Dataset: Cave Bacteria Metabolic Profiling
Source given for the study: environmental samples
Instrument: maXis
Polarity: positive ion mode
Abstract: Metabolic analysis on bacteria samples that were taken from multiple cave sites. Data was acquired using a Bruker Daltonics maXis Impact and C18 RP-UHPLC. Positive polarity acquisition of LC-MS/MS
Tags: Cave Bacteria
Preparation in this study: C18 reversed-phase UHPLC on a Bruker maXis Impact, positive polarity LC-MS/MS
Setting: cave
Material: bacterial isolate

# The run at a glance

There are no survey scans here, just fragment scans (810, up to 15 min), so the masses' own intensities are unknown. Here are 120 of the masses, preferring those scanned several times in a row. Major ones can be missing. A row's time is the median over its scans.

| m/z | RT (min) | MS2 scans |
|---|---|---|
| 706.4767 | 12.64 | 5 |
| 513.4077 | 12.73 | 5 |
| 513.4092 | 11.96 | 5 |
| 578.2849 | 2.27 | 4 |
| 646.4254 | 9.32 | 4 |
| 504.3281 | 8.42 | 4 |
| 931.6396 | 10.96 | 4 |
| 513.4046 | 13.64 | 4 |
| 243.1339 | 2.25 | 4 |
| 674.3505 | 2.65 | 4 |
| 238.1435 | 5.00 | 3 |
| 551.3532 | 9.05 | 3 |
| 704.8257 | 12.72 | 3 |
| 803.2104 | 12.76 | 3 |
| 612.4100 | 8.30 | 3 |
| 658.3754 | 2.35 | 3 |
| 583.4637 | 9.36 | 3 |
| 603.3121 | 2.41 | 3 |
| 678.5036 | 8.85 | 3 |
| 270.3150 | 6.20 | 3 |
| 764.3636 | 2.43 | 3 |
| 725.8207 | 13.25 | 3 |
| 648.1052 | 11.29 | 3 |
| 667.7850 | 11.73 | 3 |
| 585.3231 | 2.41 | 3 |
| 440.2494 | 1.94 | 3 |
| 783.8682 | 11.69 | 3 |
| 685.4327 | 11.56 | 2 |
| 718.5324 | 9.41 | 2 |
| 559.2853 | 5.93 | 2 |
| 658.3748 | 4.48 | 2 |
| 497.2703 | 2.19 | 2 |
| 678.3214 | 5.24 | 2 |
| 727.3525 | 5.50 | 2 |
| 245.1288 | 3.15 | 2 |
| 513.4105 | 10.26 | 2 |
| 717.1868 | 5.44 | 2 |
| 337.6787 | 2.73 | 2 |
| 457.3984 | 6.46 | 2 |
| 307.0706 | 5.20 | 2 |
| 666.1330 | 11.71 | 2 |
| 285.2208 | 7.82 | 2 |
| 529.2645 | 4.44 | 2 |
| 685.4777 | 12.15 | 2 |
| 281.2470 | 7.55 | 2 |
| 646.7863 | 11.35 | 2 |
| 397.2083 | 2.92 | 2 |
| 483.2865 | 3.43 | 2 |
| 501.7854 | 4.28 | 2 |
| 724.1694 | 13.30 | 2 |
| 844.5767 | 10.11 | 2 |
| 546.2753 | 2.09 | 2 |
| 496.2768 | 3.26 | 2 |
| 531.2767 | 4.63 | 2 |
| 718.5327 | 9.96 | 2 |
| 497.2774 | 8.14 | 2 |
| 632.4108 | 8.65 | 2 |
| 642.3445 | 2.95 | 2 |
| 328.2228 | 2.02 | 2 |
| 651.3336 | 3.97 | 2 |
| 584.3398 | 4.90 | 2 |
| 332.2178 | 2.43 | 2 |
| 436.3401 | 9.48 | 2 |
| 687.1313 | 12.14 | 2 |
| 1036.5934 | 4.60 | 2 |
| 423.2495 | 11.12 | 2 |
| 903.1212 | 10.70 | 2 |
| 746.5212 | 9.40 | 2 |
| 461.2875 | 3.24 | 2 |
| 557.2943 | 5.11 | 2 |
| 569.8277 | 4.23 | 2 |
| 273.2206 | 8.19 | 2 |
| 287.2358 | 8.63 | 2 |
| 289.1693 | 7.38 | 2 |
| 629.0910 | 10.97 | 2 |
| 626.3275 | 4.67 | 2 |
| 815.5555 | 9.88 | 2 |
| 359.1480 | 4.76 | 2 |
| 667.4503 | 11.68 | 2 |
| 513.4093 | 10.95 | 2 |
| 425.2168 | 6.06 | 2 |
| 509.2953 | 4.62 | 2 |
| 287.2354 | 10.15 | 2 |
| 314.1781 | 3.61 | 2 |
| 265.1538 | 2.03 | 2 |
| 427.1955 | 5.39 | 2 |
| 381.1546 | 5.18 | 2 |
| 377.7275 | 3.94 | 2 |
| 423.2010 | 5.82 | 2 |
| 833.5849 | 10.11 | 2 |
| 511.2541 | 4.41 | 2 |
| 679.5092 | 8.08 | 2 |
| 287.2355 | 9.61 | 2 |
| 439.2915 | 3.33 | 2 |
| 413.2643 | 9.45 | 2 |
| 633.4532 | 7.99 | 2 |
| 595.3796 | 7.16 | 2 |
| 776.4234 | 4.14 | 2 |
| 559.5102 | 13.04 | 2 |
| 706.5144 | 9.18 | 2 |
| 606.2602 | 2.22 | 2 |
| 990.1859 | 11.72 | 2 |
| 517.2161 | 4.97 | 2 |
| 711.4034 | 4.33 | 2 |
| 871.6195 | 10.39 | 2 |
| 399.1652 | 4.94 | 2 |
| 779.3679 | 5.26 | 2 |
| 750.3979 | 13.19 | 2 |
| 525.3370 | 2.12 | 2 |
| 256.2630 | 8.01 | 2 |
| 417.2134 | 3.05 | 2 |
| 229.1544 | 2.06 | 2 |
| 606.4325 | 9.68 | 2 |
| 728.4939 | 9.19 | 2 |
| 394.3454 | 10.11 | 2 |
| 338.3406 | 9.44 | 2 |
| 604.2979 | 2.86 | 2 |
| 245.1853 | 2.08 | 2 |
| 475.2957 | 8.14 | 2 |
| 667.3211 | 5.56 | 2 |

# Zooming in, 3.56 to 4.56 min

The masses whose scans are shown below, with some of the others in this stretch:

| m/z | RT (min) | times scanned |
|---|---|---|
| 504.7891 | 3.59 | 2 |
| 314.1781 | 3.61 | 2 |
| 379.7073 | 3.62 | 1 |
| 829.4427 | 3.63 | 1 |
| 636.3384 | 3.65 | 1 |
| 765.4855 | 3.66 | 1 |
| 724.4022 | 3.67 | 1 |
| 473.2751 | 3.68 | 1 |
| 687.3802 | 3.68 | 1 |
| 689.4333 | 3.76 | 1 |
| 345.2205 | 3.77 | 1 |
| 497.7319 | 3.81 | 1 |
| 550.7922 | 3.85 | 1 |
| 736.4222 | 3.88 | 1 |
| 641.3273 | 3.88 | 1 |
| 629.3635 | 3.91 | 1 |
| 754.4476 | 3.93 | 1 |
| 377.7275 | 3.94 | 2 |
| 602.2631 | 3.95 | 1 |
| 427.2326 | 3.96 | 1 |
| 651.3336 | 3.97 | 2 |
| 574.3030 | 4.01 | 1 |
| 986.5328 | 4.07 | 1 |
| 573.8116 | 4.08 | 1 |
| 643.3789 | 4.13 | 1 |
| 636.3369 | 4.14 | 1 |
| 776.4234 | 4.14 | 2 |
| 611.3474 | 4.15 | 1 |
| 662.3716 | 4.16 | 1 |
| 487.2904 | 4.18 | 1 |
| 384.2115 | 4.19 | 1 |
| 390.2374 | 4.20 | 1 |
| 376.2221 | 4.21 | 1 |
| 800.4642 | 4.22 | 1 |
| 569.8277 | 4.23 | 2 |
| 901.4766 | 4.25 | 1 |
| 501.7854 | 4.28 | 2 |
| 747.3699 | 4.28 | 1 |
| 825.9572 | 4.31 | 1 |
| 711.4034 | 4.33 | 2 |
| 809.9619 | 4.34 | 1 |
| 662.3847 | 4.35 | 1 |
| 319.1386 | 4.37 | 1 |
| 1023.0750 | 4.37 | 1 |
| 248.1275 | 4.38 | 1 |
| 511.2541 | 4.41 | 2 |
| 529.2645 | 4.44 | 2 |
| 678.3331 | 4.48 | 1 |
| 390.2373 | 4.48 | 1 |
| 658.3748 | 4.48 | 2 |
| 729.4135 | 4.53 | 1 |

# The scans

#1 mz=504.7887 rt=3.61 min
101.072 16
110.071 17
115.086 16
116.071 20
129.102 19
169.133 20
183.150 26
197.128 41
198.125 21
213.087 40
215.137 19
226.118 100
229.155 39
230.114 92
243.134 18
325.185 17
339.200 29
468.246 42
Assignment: Fragments with one fitting formula: 116.071 C5H10NO2+, 115.086 C5H11N2O+, 101.072 C4H9N2O+.

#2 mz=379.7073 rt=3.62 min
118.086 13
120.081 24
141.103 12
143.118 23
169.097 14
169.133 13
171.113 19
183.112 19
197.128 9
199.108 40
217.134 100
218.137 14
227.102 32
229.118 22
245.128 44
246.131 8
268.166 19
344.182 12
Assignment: Fragments with one fitting formula: 118.086 C5H12NO2+.

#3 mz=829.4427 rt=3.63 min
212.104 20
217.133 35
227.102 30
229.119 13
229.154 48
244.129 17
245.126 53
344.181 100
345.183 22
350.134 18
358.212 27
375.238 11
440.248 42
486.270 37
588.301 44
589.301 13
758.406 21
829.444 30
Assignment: C40H61N8O11+; most likely C40H60N8O11 as [M+H]+. No structure assigned. Class: Polypeptides.
Fragment ions: m/z 212.104 C9H14N3O3+; m/z 217.133 C13H17N2O+; m/z 829.444 C40H61N8O11+ precursor

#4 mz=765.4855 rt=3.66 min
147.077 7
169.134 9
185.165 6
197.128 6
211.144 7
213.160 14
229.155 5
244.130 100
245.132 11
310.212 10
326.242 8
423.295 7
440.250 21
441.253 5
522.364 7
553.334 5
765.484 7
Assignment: C37H65N8O9+; most likely C37H64N8O9 as [M+H]+. No structure assigned.
Fragment ions: m/z 147.077 C5H11N2O3+; m/z 169.134 C9H17N2O+; m/z 185.165 C10H21N2O+; m/z 211.144 C11H19N2O2+; m/z 213.160 C11H21N2O2+; m/z 765.484 C37H65N8O9+ precursor

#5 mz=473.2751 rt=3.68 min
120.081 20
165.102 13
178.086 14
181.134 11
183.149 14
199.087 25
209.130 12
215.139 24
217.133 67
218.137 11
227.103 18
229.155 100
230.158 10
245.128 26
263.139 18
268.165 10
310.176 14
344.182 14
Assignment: C25H37N4O5+; most likely C25H36N4O5 as [M+H]+. No structure assigned. Class: Polypeptides. A better scan would help confirm this.
Ranked candidates for C25H36N4O5 [M+H]+: CCC(C)C(NC(=O)C1CCCN1C(=O)C(Cc1ccccc1)NC(=O)C1CCCN1)C(=O)O (in silico): 0.17; CC(C)CC(NC(=O)C1CCCN1C(=O)C(Cc1ccccc1)NC(=O)C1CCCN1)C(=O)O (in silico): 0.03; not listed: 0.80
Fragment ions: m/z 120.081 C8H10N+; m/z 165.102 C9H13N2O+; m/z 178.086 C10H12NO2+; m/z 181.134 C10H17N2O+; m/z 183.149 C10H19N2O+; m/z 199.087 C12H11N2O+; m/z 215.139 C10H19N2O3+; m/z 217.133 C13H17N2O+; m/z 227.103 C10H15N2O4+; m/z 229.155 C11H21N2O3+; m/z 245.128 C14H17N2O2+; m/z 263.139 C14H19N2O3+; m/z 268.165 C13H22N3O3+; m/z 310.176 C15H24N3O4+

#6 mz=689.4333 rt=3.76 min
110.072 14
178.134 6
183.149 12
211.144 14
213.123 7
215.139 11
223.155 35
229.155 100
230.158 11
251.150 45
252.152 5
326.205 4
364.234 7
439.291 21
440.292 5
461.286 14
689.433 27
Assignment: Tentatively CC(C)CC(NC(=O)C1CCCN1C(=O)C(CC(C)C)NC(=O)C1CCCN1C(=O)C(CC(C)C)NC(=O)C(N)Cc1cnc[nH]1)C(=O)O or a related isomer (C34H56N8O7, [M+H]+).
Ranked candidates for C34H56N8O7 [M+H]+: CC(C)CC(NC(=O)C1CCCN1C(=O)C(CC(C)C)NC(=O)C1CCCN1C(=O)C(CC(C)C)NC(=O)C(N)Cc1cnc[nH]1)C(=O)O: 0.31; CC(C)CC(N)C(=O)NC(Cc1cnc[nH]1)C(=O)NC(CC(C)C)C(=O)N1CCCC1C(=O)NC(CC(C)C)C(=O)N1CCCC1C(=O)O: 0.04; not listed: 0.65
Fragment ions: m/z 110.072 C5H8N3+; m/z 178.134 C10H16N3+; m/z 183.149 C10H19N2O+; m/z 215.139 C10H19N2O3+; m/z 229.155 C11H21N2O3+; m/z 689.433 C34H57N8O7+ precursor

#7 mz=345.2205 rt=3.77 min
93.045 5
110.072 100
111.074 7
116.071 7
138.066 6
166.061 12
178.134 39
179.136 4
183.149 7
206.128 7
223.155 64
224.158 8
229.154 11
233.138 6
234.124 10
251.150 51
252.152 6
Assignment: Reads as magnesium adduct ion (MgC13H34N2O5Na+).

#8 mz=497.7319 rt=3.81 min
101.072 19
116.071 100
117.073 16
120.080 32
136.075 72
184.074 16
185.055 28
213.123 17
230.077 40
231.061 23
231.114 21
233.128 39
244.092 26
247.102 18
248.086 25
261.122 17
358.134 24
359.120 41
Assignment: Fragments with one fitting formula: 116.071 C5H10NO2+, 101.072 C4H9N2O+.

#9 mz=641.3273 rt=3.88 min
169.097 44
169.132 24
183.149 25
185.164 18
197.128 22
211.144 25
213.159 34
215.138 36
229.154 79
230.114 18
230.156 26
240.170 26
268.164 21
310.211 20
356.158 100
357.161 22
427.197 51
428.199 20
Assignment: C32H45N6O8+; most likely C32H44N6O8 as [M+H]+. No structure assigned.
Ranked candidates for C32H44N6O8 [M+H]+: CC(NC(=O)C1CCCN1C(=O)C(Cc1ccccc1)NC(=O)C1CCC(=O)N1)C(=O)NC(C(=O)N1CCCC1C(=O)O)C(C)C (in silico): 0.10; not listed: 0.90
Fragment ions: m/z 169.097 C8H13N2O2+; m/z 169.132 C9H17N2O+; m/z 183.149 C10H19N2O+; m/z 185.164 C10H21N2O+; m/z 197.128 C10H17N2O2+; m/z 211.144 C11H19N2O2+; m/z 213.159 C11H21N2O2+; m/z 215.138 C10H19N2O3+; m/z 229.154 C11H21N2O3+; m/z 230.114 C9H16N3O4+

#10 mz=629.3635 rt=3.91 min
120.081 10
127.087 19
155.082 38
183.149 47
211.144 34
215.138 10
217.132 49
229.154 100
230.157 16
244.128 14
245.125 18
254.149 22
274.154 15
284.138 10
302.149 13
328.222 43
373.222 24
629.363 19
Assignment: Tentatively CCC(C)C(NC(=O)C1CCCN1C(=O)C(Cc1ccccc1)NC(=O)C1CCCN1C(=O)CN)C(=O)NC(C(=O)O)C(C)C or a related isomer (C32H48N6O7, [M+H]+). Class: Polypeptides.
Ranked candidates for C32H48N6O7 [M+H]+: CCC(C)C(NC(=O)C1CCCN1C(=O)C(Cc1ccccc1)NC(=O)C1CCCN1C(=O)CN)C(=O)NC(C(=O)O)C(C)C: 0.33; CC(C)CC(NC(=O)C1CCCN1C(=O)C(Cc1ccccc1)NC(=O)C1CCCN1C(=O)CN)C(=O)NC(C(=O)O)C(C)C (in silico): 0.04; not listed: 0.63
Fragment ions: m/z 120.081 C8H10N+; m/z 127.087 C6H11N2O+; m/z 155.082 C7H11N2O2+; m/z 183.149 C10H19N2O+; m/z 211.144 C11H19N2O2+; m/z 215.138 C10H19N2O3+; m/z 217.132 C13H17N2O+; m/z 229.154 C11H21N2O3+; m/z 244.128 C10H18N3O4+; m/z 245.125 C9H17N4O4+; m/z 629.363 C32H49N6O7+ precursor

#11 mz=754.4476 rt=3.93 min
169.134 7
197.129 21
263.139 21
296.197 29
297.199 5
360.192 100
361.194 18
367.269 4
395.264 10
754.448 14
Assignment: C39H60N7O8+; most likely C39H59N7O8 as [M+H]+. No structure assigned. Class: Polypeptides.
Ranked candidates for C39H59N7O8 [M+H]+: CC(C)C(N)C(=O)N1CCCC1C(=O)NC(C(=O)NC(C(=O)N1CCCC1C(=O)N1CCCC1C(=O)NC(Cc1ccccc1)C(=O)O)C(C)C)C(C)C (in silico): 0.12; not listed: 0.88
Fragment ions: m/z 169.134 C9H17N2O+; m/z 197.129 C10H17N2O2+; m/z 263.139 C14H19N2O3+; m/z 296.197 C15H26N3O3+; m/z 754.448 C39H60N7O8+ precursor

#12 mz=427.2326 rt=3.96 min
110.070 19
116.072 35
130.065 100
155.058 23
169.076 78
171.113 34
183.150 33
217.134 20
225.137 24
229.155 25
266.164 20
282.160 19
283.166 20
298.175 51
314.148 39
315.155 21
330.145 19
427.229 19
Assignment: Formula candidates: C23H31N4O4+, score 0.11. Fragments with one fitting formula: 116.072 C5H10NO2+.

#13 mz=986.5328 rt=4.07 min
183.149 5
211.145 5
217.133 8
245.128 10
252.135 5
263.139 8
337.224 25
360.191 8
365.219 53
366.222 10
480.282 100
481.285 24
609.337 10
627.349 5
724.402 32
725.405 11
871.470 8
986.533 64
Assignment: Tentatively CCC(C)C(NC(=O)C1CCCN1C(=O)CNC(=O)C1CCCN1C(=O)C(Cc1ccccc1)NC(=O)C1CCCN1C(=O)C(Cc1ccc(O)cc1)NC(=O)C(N)C(C)C)C(=O)N1CCCC1C(=O)O or a related isomer (C51H71N9O11, [M+H]+).
Fragment ions: m/z 183.149 C10H19N2O+; m/z 211.145 C11H19N2O2+; m/z 217.133 C13H17N2O+; m/z 252.135 C12H18N3O3+; m/z 986.533 C51H72N9O11+ precursor

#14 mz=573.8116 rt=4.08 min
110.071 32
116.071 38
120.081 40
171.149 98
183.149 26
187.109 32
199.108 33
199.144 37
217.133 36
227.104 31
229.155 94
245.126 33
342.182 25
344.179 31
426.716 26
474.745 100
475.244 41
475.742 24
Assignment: Fragments with one fitting formula: 116.071 C5H10NO2+.

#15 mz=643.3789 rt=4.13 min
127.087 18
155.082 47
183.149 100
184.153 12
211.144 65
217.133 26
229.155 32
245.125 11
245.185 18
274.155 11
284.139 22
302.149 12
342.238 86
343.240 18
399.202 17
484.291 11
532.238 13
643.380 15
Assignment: C33H51N6O7+; most likely C33H50N6O7 as [M+H]+. No structure assigned. Class: Polypeptides.
Ranked candidates for C33H50N6O7 [M+H]+: CCC(C)C(NC(=O)C(NC(=O)C1CCCN1C(=O)C(Cc1ccccc1)NC(=O)C1CCCN1C(=O)CN)C(C)CC)C(=O)O: 0.09; CCC(C)C(NC(=O)C1CCCN1C(=O)C(Cc1ccccc1)NC(=O)C1CCCN1C(=O)CN)C(=O)NC(CC(C)C)C(=O)O: 0.03; not listed: 0.88
Fragment ions: m/z 127.087 C6H11N2O+; m/z 155.082 C7H11N2O2+; m/z 183.149 C10H19N2O+; m/z 211.144 C11H19N2O2+; m/z 217.133 C13H17N2O+; m/z 229.155 C11H21N2O3+; m/z 245.125 C9H17N4O4+; m/z 245.185 C12H25N2O3+; m/z 274.155 C15H20N3O2+; m/z 643.380 C33H51N6O7+ precursor

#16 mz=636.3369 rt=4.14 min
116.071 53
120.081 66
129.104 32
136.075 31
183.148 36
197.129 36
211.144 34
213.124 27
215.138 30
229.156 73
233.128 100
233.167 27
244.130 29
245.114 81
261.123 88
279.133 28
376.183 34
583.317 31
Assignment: Ion formula probably C34H46N5O7+.
Ranked candidates for C34H45N5O7 [M+H]+: CCC(C)C(NC(=O)C1CCCN1C(=O)C(Cc1ccccc1)NC(=O)C1CCCN1C(=O)C(N)Cc1ccc(O)cc1)C(=O)O: 0.20; CCC(C)C(NC(=O)C1CCCN1C(=O)C(N)Cc1ccc(O)cc1)C(=O)N1CCCC1C(=O)NC(Cc1ccccc1)C(=O)O: 0.12; not listed: 0.68
Fragment ions: m/z 116.071 C5H10NO2+; m/z 120.081 C8H10N+; m/z 129.104 C6H13N2O+; m/z 136.075 C8H10NO+; m/z 183.148 C10H19N2O+; m/z 197.129 C10H17N2O2+; m/z 211.144 C11H19N2O2+; m/z 213.124 C10H17N2O3+; m/z 215.138 C10H19N2O3+; m/z 229.156 C11H21N2O3+; m/z 233.128 C13H17N2O2+; m/z 233.167 C14H21N2O+; m/z 244.130 C10H18N3O4+; m/z 245.114 C10H17N2O5+; m/z 583.317 C31H43N4O7+ (loss of C3H3N)

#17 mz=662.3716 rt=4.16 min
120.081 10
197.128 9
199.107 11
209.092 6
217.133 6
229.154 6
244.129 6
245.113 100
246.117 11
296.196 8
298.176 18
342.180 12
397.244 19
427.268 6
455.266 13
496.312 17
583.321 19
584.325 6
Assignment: Fragments with one fitting formula: 120.081 C8H10N+.

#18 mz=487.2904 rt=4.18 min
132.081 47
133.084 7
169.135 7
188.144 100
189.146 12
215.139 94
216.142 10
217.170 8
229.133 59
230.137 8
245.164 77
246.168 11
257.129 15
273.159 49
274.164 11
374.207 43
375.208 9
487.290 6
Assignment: C26H39N4O5+; most likely C26H38N4O5 as [M+H]+. No structure assigned.
Fragment ions: m/z 132.081 C9H10N+; m/z 169.135 C9H17N2O+; m/z 188.144 C13H18N+; m/z 215.139 C10H19N2O3+; m/z 217.170 C14H21N2+; m/z 229.133 C14H17N2O+; m/z 245.164 C15H21N2O+; m/z 257.129 C15H17N2O2+; m/z 374.207 C20H28N3O4+; m/z 487.290 C26H39N4O5+ precursor

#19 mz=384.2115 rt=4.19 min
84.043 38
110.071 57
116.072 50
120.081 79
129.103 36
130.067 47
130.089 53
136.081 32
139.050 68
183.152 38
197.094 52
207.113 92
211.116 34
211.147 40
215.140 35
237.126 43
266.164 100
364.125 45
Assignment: Fragments with one fitting formula: 116.072 C5H10NO2+.

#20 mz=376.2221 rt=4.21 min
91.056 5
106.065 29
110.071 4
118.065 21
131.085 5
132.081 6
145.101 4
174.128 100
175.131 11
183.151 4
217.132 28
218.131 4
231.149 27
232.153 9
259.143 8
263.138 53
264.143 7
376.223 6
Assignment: Ion formula probably C20H30N3O4+. A better scan would help confirm this.
Fragment ions: m/z 106.065 C7H8N+; m/z 110.071 C5H8N3+; m/z 118.065 C8H8N+; m/z 131.085 C10H11+; m/z 132.081 C9H10N+; m/z 145.101 C11H13+; m/z 174.128 C12H16N+; m/z 183.151 C10H19N2O+; m/z 217.132 C13H17N2O+; m/z 231.149 C14H19N2O+; m/z 259.143 C15H19N2O2+; m/z 263.138 C14H19N2O3+; m/z 376.223 C20H30N3O4+ precursor

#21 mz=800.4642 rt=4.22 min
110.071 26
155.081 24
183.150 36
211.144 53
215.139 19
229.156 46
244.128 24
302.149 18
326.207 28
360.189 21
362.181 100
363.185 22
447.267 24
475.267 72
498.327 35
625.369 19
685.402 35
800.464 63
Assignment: Ion formula probably C40H62N7O10+. A better scan would help confirm this.
Fragment ions: m/z 110.071 C5H8N3+; m/z 155.081 C7H11N2O2+; m/z 183.150 C10H19N2O+; m/z 211.144 C11H19N2O2+; m/z 215.139 C10H19N2O3+; m/z 229.156 C11H21N2O3+; m/z 800.464 C40H62N7O10+ precursor

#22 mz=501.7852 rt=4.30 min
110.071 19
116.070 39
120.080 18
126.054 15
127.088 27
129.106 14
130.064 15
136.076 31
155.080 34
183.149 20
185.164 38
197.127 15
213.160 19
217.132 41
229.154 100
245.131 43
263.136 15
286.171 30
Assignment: Fragments with one fitting formula: 127.088 C6H11N2O+, 116.070 C5H10NO2+.

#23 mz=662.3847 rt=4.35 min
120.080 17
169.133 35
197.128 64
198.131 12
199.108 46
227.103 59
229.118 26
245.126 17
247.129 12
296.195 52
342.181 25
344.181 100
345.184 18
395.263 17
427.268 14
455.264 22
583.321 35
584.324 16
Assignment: No annotation.

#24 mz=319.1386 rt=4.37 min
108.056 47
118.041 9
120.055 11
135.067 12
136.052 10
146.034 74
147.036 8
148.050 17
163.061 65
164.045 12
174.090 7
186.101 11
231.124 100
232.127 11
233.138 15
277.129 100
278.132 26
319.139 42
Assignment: C15H19N4O4+; most likely C15H18N4O4 as [M+H]+. No structure assigned.
Fragment ions: m/z 108.056 C5H6N3+; m/z 120.055 C6H6N3+; m/z 135.067 C6H7N4+; m/z 146.034 C7H4N3O+; m/z 148.050 C7H6N3O+; m/z 163.061 C7H7N4O+; m/z 164.045 C7H6N3O2+; m/z 186.101 C11H12N3+; m/z 231.124 C12H15N4O+ (loss of C3H4O3); m/z 233.138 C12H17N4O+ (loss of C3H2O3); m/z 277.129 C13H17N4O3+ (loss of C2H2O); m/z 319.139 C15H19N4O4+ precursor

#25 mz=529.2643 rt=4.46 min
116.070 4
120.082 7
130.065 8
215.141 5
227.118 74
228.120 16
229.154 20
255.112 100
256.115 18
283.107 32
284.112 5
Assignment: Ion formula probably C27H37N4O7+. This ion alone may not settle the call.
Fragment ions: m/z 116.070 C5H10NO2+; m/z 120.082 C8H10N+; m/z 130.065 C9H8N+; m/z 227.118 C14H15N2O+; m/z 229.154 C11H21N2O3+

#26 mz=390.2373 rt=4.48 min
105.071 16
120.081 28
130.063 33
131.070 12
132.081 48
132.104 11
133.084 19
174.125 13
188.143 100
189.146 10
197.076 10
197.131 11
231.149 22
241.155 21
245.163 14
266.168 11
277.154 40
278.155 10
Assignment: Ion formula probably C21H32N3O4+. A better scan would help confirm this.
Fragment ions: m/z 105.071 C8H9+; m/z 120.081 C8H10N+; m/z 131.070 C6H11O3+; m/z 132.081 C9H10N+; m/z 132.104 C6H14NO2+; m/z 174.125 C7H16N3O2+; m/z 188.143 C13H18N+; m/z 231.149 C14H19N2O+; m/z 241.155 C12H21N2O3+; m/z 277.154 C15H21N2O3+

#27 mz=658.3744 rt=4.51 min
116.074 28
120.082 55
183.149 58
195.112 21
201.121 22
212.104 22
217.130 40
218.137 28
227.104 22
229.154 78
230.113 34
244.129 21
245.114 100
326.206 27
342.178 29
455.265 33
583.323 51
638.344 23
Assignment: Unknown.

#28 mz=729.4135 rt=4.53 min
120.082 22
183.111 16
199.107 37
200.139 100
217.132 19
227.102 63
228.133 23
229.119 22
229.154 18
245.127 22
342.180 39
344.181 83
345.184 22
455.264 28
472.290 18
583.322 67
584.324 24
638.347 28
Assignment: Losses from the precursor: C3H9NO2 to 638.347.

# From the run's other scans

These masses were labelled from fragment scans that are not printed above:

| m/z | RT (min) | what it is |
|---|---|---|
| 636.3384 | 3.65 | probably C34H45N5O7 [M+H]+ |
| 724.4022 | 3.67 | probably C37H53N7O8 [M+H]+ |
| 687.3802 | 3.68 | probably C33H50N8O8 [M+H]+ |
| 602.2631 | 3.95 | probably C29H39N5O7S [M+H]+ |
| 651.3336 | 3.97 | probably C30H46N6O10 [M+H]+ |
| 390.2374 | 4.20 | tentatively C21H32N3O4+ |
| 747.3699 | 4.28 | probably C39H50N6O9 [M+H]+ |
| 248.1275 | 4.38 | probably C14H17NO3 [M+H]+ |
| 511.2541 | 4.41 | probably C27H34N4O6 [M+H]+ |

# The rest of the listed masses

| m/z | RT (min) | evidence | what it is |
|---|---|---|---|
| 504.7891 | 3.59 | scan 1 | unknown |
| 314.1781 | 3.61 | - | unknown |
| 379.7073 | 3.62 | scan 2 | unknown |
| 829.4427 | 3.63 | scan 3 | probably C40H60N8O11 [M+H]+ |
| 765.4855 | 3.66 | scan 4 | probably C37H64N8O9 [M+H]+ |
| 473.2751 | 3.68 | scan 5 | probably C25H36N4O5 [M+H]+ |
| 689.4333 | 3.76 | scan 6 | tentatively CC(C)CC(NC(=O)C1CCCN1C(=O)C(CC(C)C)NC(=O)C1CCCN1C(=O)C(CC(C)C)NC(=O)C(N)Cc1cnc[nH]1)C(=O)O or an isomer, C34H56N8O7 [M+H]+ |
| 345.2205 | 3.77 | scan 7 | probably a magnesium adduct ion |
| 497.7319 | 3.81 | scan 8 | unknown |
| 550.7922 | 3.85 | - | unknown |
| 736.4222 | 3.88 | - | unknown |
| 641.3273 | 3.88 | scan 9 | probably C32H44N6O8 [M+H]+ |
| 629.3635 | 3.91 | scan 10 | tentatively CCC(C)C(NC(=O)C1CCCN1C(=O)C(Cc1ccccc1)NC(=O)C1CCCN1C(=O)CN)C(=O)NC(C(=O)O)C(C)C or an isomer, C32H48N6O7 [M+H]+ |
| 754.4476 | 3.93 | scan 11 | probably C39H59N7O8 [M+H]+ |
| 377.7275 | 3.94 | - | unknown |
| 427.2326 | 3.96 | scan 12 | unknown |
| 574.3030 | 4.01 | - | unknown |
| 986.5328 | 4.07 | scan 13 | tentatively CCC(C)C(NC(=O)C1CCCN1C(=O)CNC(=O)C1CCCN1C(=O)C(Cc1ccccc1)NC(=O)C1CCCN1C(=O)C(Cc1ccc(O)cc1)NC(=O)C(N)C(C)C)C(=O)N1CCCC1C(=O)O or an isomer, C51H71N9O11 [M+H]+ |
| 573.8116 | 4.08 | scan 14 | unknown |
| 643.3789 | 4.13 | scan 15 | probably C33H50N6O7 [M+H]+ |
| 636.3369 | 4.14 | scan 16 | tentatively C34H46N5O7+ |
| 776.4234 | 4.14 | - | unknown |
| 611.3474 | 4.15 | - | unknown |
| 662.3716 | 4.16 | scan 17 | unknown |
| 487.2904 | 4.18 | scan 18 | probably C26H38N4O5 [M+H]+ |
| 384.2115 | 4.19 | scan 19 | unknown |
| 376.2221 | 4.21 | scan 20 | tentatively C20H30N3O4+ |
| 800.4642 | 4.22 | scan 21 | tentatively C40H62N7O10+ |
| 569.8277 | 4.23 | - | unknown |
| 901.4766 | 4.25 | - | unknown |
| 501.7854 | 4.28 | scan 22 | unknown |
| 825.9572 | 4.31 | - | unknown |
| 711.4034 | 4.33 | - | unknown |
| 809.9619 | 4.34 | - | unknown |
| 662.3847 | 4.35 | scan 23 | unknown |
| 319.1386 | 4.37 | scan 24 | probably C15H18N4O4 [M+H]+ |
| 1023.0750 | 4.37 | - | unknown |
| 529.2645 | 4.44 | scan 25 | tentatively C27H37N4O7+ |
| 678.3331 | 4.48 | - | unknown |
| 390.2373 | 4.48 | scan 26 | tentatively C21H32N3O4+ |
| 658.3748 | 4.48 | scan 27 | unknown |
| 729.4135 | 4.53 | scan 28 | unknown |